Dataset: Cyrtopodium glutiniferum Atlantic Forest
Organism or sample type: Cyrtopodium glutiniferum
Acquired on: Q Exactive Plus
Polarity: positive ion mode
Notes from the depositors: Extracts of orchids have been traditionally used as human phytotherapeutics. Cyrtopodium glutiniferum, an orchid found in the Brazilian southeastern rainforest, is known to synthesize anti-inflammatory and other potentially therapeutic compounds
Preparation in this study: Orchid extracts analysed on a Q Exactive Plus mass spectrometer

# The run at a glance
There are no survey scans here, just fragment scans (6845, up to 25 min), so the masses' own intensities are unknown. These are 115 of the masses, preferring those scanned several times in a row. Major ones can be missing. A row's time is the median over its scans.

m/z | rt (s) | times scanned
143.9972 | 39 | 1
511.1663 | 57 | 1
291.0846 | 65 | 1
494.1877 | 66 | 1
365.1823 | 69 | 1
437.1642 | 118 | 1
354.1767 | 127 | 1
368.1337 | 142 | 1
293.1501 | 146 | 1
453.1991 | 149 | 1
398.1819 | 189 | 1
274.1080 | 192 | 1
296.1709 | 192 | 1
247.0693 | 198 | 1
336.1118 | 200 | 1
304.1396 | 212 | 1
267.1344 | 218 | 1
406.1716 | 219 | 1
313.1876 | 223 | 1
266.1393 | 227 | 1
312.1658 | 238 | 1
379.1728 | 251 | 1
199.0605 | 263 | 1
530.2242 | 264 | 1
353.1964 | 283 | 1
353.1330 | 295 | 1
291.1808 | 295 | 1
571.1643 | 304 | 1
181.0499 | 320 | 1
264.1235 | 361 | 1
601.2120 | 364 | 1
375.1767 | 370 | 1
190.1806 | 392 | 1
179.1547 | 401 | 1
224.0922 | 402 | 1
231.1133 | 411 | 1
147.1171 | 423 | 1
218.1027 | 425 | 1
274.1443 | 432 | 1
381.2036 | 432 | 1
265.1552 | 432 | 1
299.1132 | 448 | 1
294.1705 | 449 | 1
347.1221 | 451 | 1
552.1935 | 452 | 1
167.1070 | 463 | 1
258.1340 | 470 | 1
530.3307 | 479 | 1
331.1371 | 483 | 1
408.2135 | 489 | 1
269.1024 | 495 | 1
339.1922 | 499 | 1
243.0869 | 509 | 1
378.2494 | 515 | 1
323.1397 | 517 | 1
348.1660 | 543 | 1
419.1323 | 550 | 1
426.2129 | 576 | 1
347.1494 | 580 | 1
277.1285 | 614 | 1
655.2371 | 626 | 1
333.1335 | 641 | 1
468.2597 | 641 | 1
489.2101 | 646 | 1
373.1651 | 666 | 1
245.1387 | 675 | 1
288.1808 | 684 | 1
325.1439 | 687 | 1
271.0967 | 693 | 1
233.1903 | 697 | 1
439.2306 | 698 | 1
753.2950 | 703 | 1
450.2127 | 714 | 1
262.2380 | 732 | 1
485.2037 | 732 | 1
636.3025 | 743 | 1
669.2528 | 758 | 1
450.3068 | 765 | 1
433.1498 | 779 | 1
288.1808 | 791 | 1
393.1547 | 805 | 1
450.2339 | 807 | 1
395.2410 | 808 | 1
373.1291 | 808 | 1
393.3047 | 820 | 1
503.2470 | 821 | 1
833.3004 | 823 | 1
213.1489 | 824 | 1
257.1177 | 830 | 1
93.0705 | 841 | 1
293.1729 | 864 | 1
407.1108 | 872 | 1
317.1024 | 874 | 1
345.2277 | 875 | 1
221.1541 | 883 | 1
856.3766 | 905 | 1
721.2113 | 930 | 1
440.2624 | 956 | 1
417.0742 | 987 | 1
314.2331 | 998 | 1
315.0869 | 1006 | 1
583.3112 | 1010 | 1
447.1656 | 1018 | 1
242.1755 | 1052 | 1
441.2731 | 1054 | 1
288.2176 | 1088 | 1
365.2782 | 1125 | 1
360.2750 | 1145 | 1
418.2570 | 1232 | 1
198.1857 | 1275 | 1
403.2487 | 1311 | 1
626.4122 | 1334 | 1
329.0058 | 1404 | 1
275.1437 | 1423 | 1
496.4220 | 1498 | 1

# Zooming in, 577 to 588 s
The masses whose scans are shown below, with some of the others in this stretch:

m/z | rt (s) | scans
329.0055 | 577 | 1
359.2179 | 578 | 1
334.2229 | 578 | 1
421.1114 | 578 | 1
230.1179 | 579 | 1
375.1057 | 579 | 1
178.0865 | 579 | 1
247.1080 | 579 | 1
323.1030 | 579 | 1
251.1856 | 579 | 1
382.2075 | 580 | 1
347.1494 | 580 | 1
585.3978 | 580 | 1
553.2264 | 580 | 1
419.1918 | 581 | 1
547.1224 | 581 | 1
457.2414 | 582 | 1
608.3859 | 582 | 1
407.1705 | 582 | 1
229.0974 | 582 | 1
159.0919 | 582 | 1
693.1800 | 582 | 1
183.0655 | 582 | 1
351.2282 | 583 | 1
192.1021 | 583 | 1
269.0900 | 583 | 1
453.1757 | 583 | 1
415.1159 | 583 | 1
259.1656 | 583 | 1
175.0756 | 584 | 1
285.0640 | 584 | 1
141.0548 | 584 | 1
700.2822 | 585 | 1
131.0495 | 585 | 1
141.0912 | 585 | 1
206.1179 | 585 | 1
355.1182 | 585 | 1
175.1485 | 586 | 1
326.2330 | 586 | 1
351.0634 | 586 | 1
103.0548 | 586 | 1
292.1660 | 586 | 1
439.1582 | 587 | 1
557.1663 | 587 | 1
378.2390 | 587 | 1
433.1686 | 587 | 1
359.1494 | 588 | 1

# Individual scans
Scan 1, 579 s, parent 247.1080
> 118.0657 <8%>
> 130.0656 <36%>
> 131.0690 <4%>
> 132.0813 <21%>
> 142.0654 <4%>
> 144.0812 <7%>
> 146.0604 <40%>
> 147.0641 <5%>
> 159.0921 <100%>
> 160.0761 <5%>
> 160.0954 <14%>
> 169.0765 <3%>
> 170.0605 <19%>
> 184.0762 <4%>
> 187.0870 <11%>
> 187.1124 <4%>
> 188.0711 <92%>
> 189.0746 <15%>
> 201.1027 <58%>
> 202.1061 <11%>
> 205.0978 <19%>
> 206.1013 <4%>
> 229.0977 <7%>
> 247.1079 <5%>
The precursor loses CH2O2 (formic acid (or H2O + CO)) to 201.1027. Characteristic ions: 159.0921 tryptophan immonium. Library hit: N-Acetyltryptophan; C13H14N2O3; [M+H]+; CC(=O)NC(Cc1c[nH]c2ccccc12)C(=O)O. Belongs to Organic acids and derivatives / Carboxylic acids and derivatives.

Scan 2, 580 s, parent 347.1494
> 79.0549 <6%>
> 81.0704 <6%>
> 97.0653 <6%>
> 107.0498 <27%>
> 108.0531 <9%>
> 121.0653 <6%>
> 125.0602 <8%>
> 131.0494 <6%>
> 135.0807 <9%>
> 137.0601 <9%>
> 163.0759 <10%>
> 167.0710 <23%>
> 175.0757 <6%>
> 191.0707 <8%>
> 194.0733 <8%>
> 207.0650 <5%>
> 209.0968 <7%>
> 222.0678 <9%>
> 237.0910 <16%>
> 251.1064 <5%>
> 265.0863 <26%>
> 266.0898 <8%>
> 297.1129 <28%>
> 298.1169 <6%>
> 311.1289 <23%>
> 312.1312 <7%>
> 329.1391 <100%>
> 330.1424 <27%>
Assigned ions: 329.1391 C19H21O5+, 297.1129 C18H17O4+. Ion formula C19H23O6+; adduct and structure open. Confidence 1.00.

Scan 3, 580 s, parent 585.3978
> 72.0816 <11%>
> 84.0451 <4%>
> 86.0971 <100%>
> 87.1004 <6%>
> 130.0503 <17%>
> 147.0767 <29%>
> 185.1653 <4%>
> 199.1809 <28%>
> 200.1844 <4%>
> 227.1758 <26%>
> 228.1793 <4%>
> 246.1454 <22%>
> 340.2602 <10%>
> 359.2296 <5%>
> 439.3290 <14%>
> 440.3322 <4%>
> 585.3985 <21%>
Fragment formulas: 227.1758 C12H23N2O2+, 199.1809 C11H23N2O+, 147.0767 C5H11N2O3+, 86.0971 C5H12N+. Ion C28H53N6O7+, likely [M+H]+ of C28H52N6O7; structure open. Confidence 1.00. Likely class: Carboxylic acids and derivatives.

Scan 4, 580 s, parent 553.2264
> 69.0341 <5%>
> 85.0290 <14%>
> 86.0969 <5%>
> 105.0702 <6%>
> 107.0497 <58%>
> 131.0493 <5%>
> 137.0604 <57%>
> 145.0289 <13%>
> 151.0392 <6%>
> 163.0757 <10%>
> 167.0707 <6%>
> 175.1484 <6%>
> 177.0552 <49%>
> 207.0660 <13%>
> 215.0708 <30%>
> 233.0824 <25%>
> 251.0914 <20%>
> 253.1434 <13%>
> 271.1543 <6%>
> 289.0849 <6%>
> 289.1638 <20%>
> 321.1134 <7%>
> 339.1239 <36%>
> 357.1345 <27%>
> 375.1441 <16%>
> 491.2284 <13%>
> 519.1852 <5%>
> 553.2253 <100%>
Fragments with one fitting formula: 137.0604 C8H9O2+, 131.0493 C9H7O+, 107.0497 C7H7O+, 105.0702 C8H9+, 85.0290 C4H5O2+. No confident formula. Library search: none.

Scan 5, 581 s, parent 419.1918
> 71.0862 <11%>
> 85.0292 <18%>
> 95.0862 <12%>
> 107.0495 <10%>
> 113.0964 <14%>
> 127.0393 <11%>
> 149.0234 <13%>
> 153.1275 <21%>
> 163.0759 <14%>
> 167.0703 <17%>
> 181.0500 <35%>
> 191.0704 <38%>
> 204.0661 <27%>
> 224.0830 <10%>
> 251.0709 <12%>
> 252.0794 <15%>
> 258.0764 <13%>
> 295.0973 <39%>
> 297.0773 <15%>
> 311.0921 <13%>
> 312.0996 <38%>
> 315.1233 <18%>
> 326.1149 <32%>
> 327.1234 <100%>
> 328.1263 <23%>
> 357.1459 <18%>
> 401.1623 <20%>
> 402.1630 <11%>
Losses from the precursor: C12H20O10 to 95.0862. Fragments with one fitting formula: 127.0393 C6H7O3+, 113.0964 C7H13O+, 95.0862 C7H11+, 85.0292 C4H5O2+, 71.0862 C5H11+. No confident formula. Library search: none.

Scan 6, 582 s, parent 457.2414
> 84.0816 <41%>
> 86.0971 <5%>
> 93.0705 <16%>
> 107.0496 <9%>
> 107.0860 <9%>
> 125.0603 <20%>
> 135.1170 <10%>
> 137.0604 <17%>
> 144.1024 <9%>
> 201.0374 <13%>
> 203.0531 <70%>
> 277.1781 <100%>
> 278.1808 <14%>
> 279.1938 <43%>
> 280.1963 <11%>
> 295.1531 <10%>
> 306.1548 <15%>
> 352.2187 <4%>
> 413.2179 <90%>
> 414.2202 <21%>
Losses from the precursor: C6H12O6 to 277.1781. Fragments with one fitting formula: 137.0604 C8H9O2+, 125.0603 C7H9O2+, 107.0496 C7H7O+, 93.0705 C7H9+, 84.0816 C5H10N+. No confident formula. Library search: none.

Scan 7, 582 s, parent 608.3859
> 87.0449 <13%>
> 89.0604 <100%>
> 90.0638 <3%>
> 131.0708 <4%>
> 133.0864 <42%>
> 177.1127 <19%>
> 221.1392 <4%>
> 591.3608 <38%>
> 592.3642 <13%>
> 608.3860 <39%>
Assigned ions: 133.0864 C6H13O3+, 89.0604 C4H9O2+. Formula C26H54O14, ion [M+NH4]+. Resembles HO-PEG13-OH (OCCOCCOCCOCCOCCOCCOCCOCCOCCOCCOCCOCCOCCO) but not peak for peak; possibly an isomer.

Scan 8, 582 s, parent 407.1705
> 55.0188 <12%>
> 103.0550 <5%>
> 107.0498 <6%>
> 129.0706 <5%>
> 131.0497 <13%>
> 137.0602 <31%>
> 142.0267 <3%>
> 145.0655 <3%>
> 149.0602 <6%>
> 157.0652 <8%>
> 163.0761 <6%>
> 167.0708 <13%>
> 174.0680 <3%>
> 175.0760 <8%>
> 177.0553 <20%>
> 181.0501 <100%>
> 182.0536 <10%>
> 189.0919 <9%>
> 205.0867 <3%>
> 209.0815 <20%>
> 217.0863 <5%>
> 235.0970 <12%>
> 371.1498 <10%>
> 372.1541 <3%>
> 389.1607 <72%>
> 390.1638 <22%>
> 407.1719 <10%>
Assigned ions: 389.1607 C21H25O7+, 181.0501 C9H9O4+. Ion C21H27O8+, likely [M+H]+ of C21H26O8; structure open. Confidence 1.00. Likely class: Dibenzylbutane lignans.
Ranked candidates for C21H26O8 [M+H]+: COc1cc(CC(CO)C(CO)C(=O)c2cc(OC)c(O)c(OC)c2)ccc1O (in silico), p=0.18 | other, p=0.82

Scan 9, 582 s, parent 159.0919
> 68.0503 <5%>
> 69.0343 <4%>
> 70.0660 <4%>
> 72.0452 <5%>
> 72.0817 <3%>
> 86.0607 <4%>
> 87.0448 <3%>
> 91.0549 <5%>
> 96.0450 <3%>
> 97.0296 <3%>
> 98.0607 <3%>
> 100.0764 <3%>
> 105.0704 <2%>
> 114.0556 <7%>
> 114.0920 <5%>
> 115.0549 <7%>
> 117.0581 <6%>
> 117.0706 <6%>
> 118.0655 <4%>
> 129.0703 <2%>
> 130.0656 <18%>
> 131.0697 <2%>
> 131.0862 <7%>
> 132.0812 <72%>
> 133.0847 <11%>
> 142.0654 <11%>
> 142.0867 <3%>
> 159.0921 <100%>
Assigned product ions: 142.0654 C10H8N+, 132.0812 C9H10N+, 130.0656 C9H8N+, 117.0706 C9H9+, 115.0549 C9H7+, 91.0549 C7H7+. Ion formula C10H11N2+; adduct and structure open. Confidence 1.00.

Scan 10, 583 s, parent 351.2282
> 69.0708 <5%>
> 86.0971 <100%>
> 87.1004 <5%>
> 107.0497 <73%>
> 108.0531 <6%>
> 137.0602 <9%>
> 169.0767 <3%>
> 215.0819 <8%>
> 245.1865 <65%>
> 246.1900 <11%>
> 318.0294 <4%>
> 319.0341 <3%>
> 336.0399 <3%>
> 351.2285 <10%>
Fragments: 245.1865 C12H25N2O3+, 107.0497 C7H7O+, 86.0971 C5H12N+. Ion C19H31N2O4+, likely [M+H]+ of C19H30N2O4; structure open. Confidence 0.99. Likely class: Carboxylic acids and derivatives.

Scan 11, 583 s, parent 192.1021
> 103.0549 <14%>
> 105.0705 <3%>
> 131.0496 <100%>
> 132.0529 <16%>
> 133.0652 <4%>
Assigned ions: 133.0652 C9H9O+, 131.0496 C9H7O+, 103.0549 C8H7+. Ion formula C11H14NO2+; adduct and structure open. Confidence 1.00.

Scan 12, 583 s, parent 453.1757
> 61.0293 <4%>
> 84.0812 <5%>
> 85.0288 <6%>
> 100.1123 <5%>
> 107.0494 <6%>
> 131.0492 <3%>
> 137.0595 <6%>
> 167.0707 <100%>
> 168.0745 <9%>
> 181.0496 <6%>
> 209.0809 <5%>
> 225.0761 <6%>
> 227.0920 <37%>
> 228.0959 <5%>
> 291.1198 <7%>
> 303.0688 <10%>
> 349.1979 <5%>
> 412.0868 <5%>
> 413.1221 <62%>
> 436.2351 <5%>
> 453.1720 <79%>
Fragments with one fitting formula: 107.0494 C7H7O+, 100.1123 C6H14N+, 85.0288 C4H5O2+, 84.0812 C5H10N+. No confident formula. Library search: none.

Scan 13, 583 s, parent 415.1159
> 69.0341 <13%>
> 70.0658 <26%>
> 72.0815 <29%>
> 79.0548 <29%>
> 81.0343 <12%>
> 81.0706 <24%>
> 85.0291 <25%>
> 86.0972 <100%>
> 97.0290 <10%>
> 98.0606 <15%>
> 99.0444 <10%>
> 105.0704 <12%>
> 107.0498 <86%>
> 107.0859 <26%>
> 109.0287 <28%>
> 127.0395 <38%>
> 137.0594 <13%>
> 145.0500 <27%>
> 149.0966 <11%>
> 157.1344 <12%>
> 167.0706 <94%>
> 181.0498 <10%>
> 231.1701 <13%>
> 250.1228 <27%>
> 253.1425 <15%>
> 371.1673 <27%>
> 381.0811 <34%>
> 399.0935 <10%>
Fragments with one fitting formula: 127.0395 C6H7O3+, 107.0498 C7H7O+, 86.0972 C5H12N+, 79.0548 C6H7+, 72.0815 C4H10N+. No confident formula. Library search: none.

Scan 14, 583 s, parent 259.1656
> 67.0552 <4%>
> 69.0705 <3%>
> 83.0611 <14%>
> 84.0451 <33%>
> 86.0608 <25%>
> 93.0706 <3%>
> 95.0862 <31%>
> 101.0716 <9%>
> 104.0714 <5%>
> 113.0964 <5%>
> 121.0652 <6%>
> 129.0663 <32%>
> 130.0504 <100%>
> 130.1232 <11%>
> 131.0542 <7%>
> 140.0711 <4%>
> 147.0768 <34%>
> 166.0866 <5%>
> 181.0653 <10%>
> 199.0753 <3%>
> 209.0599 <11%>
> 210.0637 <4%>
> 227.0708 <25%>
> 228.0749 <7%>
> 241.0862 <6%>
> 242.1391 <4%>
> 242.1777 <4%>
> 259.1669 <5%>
Losses from the precursor: C5H7NO3 to 130.1232. Tentatively 4-methylhexanoylglutamine, CCC(C)CCC(=O)NC(CCC(N)=O)C(=O)O or a related isomer (C12H22N2O4, [M+H]+). Confidence 0.52. Likely class: Carboxylic acids and derivatives.

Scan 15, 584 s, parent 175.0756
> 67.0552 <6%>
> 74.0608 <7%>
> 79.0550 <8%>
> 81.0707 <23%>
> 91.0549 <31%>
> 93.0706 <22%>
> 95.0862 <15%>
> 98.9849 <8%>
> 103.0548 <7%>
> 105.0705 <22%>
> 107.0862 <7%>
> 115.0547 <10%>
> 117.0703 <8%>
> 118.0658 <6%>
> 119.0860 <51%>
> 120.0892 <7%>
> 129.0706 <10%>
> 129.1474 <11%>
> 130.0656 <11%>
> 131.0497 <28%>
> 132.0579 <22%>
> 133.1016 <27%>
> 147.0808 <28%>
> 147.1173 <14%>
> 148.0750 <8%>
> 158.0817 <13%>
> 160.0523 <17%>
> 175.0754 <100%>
Fragment formulas: 119.0860 C9H11+, 91.0549 C7H7+. Ion formula C11H11O2+; adduct and structure open. Confidence 1.00.

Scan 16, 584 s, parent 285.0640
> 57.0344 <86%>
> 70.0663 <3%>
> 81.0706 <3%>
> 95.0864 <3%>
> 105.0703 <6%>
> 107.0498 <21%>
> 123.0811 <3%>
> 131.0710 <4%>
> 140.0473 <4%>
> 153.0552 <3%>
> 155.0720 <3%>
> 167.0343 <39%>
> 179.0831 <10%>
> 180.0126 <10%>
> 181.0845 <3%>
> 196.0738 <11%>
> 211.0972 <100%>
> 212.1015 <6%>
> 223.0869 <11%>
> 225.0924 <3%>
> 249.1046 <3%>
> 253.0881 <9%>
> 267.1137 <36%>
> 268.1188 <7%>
Elutes with scan 1, and the two masses fit one molecule, C13H14N2O3, as [M+H]+ there and [M+K]+ here. So this ion is probably C13H14KN2O3+.

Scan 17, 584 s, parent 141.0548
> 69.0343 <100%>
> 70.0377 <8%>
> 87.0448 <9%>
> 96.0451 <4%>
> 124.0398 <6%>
Peaks explained: 87.0448 C4H7O2+, 69.0343 C4H5O+. Ion formula C7H9O3+; adduct and structure open. May be an in-source fragment. Confidence 0.98.

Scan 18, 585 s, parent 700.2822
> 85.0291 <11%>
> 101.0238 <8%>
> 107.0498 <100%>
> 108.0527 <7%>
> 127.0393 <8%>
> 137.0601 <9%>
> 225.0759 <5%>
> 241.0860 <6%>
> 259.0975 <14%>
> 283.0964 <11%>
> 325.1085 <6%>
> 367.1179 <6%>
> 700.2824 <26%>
Assigned ions: 259.0975 C15H15O4+, 107.0498 C7H7O+. Tentative composition C32H46NO16+. Confidence 0.64.

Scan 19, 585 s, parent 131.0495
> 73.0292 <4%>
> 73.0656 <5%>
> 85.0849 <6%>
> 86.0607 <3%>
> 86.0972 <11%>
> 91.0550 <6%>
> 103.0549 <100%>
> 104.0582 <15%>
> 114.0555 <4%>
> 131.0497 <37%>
Losses from the precursor: CO to 103.0549. Fragments with one fitting formula: 103.0549 C8H7+, 91.0550 C7H7+. No confident formula. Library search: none.

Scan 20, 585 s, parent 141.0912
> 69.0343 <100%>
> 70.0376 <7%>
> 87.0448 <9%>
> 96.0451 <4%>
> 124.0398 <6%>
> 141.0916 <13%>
Fragment formulas: 87.0448 C4H7O2+, 69.0343 C4H5O+. Ion formula C8H13O2+; adduct and structure open. Confidence 1.00.

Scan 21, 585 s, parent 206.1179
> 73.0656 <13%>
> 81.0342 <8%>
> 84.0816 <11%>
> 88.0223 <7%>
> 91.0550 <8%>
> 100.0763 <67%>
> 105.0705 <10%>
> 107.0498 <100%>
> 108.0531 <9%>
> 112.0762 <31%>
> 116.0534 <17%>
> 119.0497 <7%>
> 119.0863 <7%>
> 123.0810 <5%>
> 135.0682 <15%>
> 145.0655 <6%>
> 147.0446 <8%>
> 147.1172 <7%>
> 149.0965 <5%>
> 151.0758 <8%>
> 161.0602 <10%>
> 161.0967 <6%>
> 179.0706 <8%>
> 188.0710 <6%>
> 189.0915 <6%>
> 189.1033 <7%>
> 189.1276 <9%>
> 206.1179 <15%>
Peaks explained: 112.0762 C6H10NO+, 107.0498 C7H7O+, 100.0763 C5H10NO+, 73.0656 C4H9O+. Ion formula C12H16NO2+; adduct and structure open. Confidence 0.98.

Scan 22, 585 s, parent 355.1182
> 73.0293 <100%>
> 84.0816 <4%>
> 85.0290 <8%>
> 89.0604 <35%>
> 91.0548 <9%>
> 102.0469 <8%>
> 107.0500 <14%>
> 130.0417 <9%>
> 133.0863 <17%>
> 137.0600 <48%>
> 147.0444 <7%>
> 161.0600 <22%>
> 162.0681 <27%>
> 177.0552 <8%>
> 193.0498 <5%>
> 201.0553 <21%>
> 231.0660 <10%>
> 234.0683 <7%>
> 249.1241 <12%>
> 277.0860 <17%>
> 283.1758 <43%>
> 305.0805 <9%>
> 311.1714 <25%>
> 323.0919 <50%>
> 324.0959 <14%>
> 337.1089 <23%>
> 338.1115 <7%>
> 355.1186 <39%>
Ion formula C20H19O6+; adduct and structure open. Confidence 0.99.
Ranked candidates: COc1cc(C2Oc3c(OC)cc(C=CC=O)cc3C2C=O)ccc1O as [M+H]+, p=0.10 | COC(=O)C=Cc1ccc2c(c1)OC(CO)C(c1ccc(O)c(OC)c1)O2 as [M+H-H2O]+, p=0.08 | other, p=0.82

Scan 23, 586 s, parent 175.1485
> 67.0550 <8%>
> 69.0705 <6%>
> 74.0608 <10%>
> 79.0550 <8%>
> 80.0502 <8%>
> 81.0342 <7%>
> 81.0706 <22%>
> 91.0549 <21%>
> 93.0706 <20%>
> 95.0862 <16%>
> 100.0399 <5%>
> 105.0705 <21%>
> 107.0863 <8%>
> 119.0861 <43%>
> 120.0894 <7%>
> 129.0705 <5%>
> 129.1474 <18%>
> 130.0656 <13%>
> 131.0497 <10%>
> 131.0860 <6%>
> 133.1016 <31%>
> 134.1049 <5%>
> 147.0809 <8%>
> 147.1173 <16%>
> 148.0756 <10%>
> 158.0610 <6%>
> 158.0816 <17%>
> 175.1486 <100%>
Losses from the precursor: C2H4 to 147.1173, C3H6 to 133.1016, C4H8 to 119.0861, C5H8 to 107.0863. Fragments with one fitting formula: 133.1016 C10H13+, 119.0861 C9H11+, 105.0705 C8H9+, 91.0549 C7H7+, 81.0706 C6H9+. No confident formula. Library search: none.

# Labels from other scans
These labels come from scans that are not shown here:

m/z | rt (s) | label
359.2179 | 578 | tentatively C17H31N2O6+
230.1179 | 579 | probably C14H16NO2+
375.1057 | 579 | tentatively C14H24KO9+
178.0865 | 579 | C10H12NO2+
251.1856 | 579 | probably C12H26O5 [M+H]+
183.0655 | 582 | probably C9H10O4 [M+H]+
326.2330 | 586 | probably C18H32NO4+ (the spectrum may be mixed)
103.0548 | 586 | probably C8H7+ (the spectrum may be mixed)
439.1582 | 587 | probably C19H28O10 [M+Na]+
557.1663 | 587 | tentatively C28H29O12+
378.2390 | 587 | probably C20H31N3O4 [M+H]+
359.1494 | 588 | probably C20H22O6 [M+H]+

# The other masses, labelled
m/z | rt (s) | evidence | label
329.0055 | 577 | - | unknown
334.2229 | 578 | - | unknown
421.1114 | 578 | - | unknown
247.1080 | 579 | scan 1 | putatively N-Acetyltryptophan, C13H14N2O3 [M+H]+
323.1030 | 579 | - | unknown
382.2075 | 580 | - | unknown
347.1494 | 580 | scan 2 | C19H23O6+
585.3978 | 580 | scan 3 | probably C28H52N6O7 [M+H]+
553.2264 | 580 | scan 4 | unknown
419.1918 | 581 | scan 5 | unknown
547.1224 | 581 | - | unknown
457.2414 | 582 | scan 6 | unknown
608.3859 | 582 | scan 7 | tentatively HO-PEG13-OH or an isomer, C26H54O14 [M+NH4]+, usually a lab contaminant
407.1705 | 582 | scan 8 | probably C21H26O8 [M+H]+
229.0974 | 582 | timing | probably [M+H-H2O]+ of the molecule that gives 247.1080 (putatively N-Acetyltryptophan)
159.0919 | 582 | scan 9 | C10H11N2+
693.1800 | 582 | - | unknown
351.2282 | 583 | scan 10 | probably C19H30N2O4 [M+H]+
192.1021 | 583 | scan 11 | C11H14NO2+
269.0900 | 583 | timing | probably [M+Na]+ of the molecule that gives 247.1080 (putatively N-Acetyltryptophan)
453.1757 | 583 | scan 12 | unknown
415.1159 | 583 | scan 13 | unknown
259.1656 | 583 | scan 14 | tentatively 4-methylhexanoylglutamine or an isomer, C12H22N2O4 [M+H]+
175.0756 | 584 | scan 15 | C11H11O2+
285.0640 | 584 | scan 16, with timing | probably [M+K]+ of the molecule that gives 247.1080 (putatively N-Acetyltryptophan)
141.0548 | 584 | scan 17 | C7H9O3+
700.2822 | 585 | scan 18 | tentatively C32H46NO16+
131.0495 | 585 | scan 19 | unknown
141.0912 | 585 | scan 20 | C8H13O2+
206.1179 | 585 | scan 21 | C12H16NO2+
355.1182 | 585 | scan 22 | C20H19O6+
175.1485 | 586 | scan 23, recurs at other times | unknown (perhaps background, or a peak's tail)
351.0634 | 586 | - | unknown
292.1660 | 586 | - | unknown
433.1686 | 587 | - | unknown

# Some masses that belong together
- At 579 s, 4 masses probably come from one molecule, putatively N-Acetyltryptophan (C13H14N2O3): 247.1080 [M+H]+, 269.0900 [M+Na]+, 285.0640 [M+K]+ and 229.0974 [M+H-H2O]+.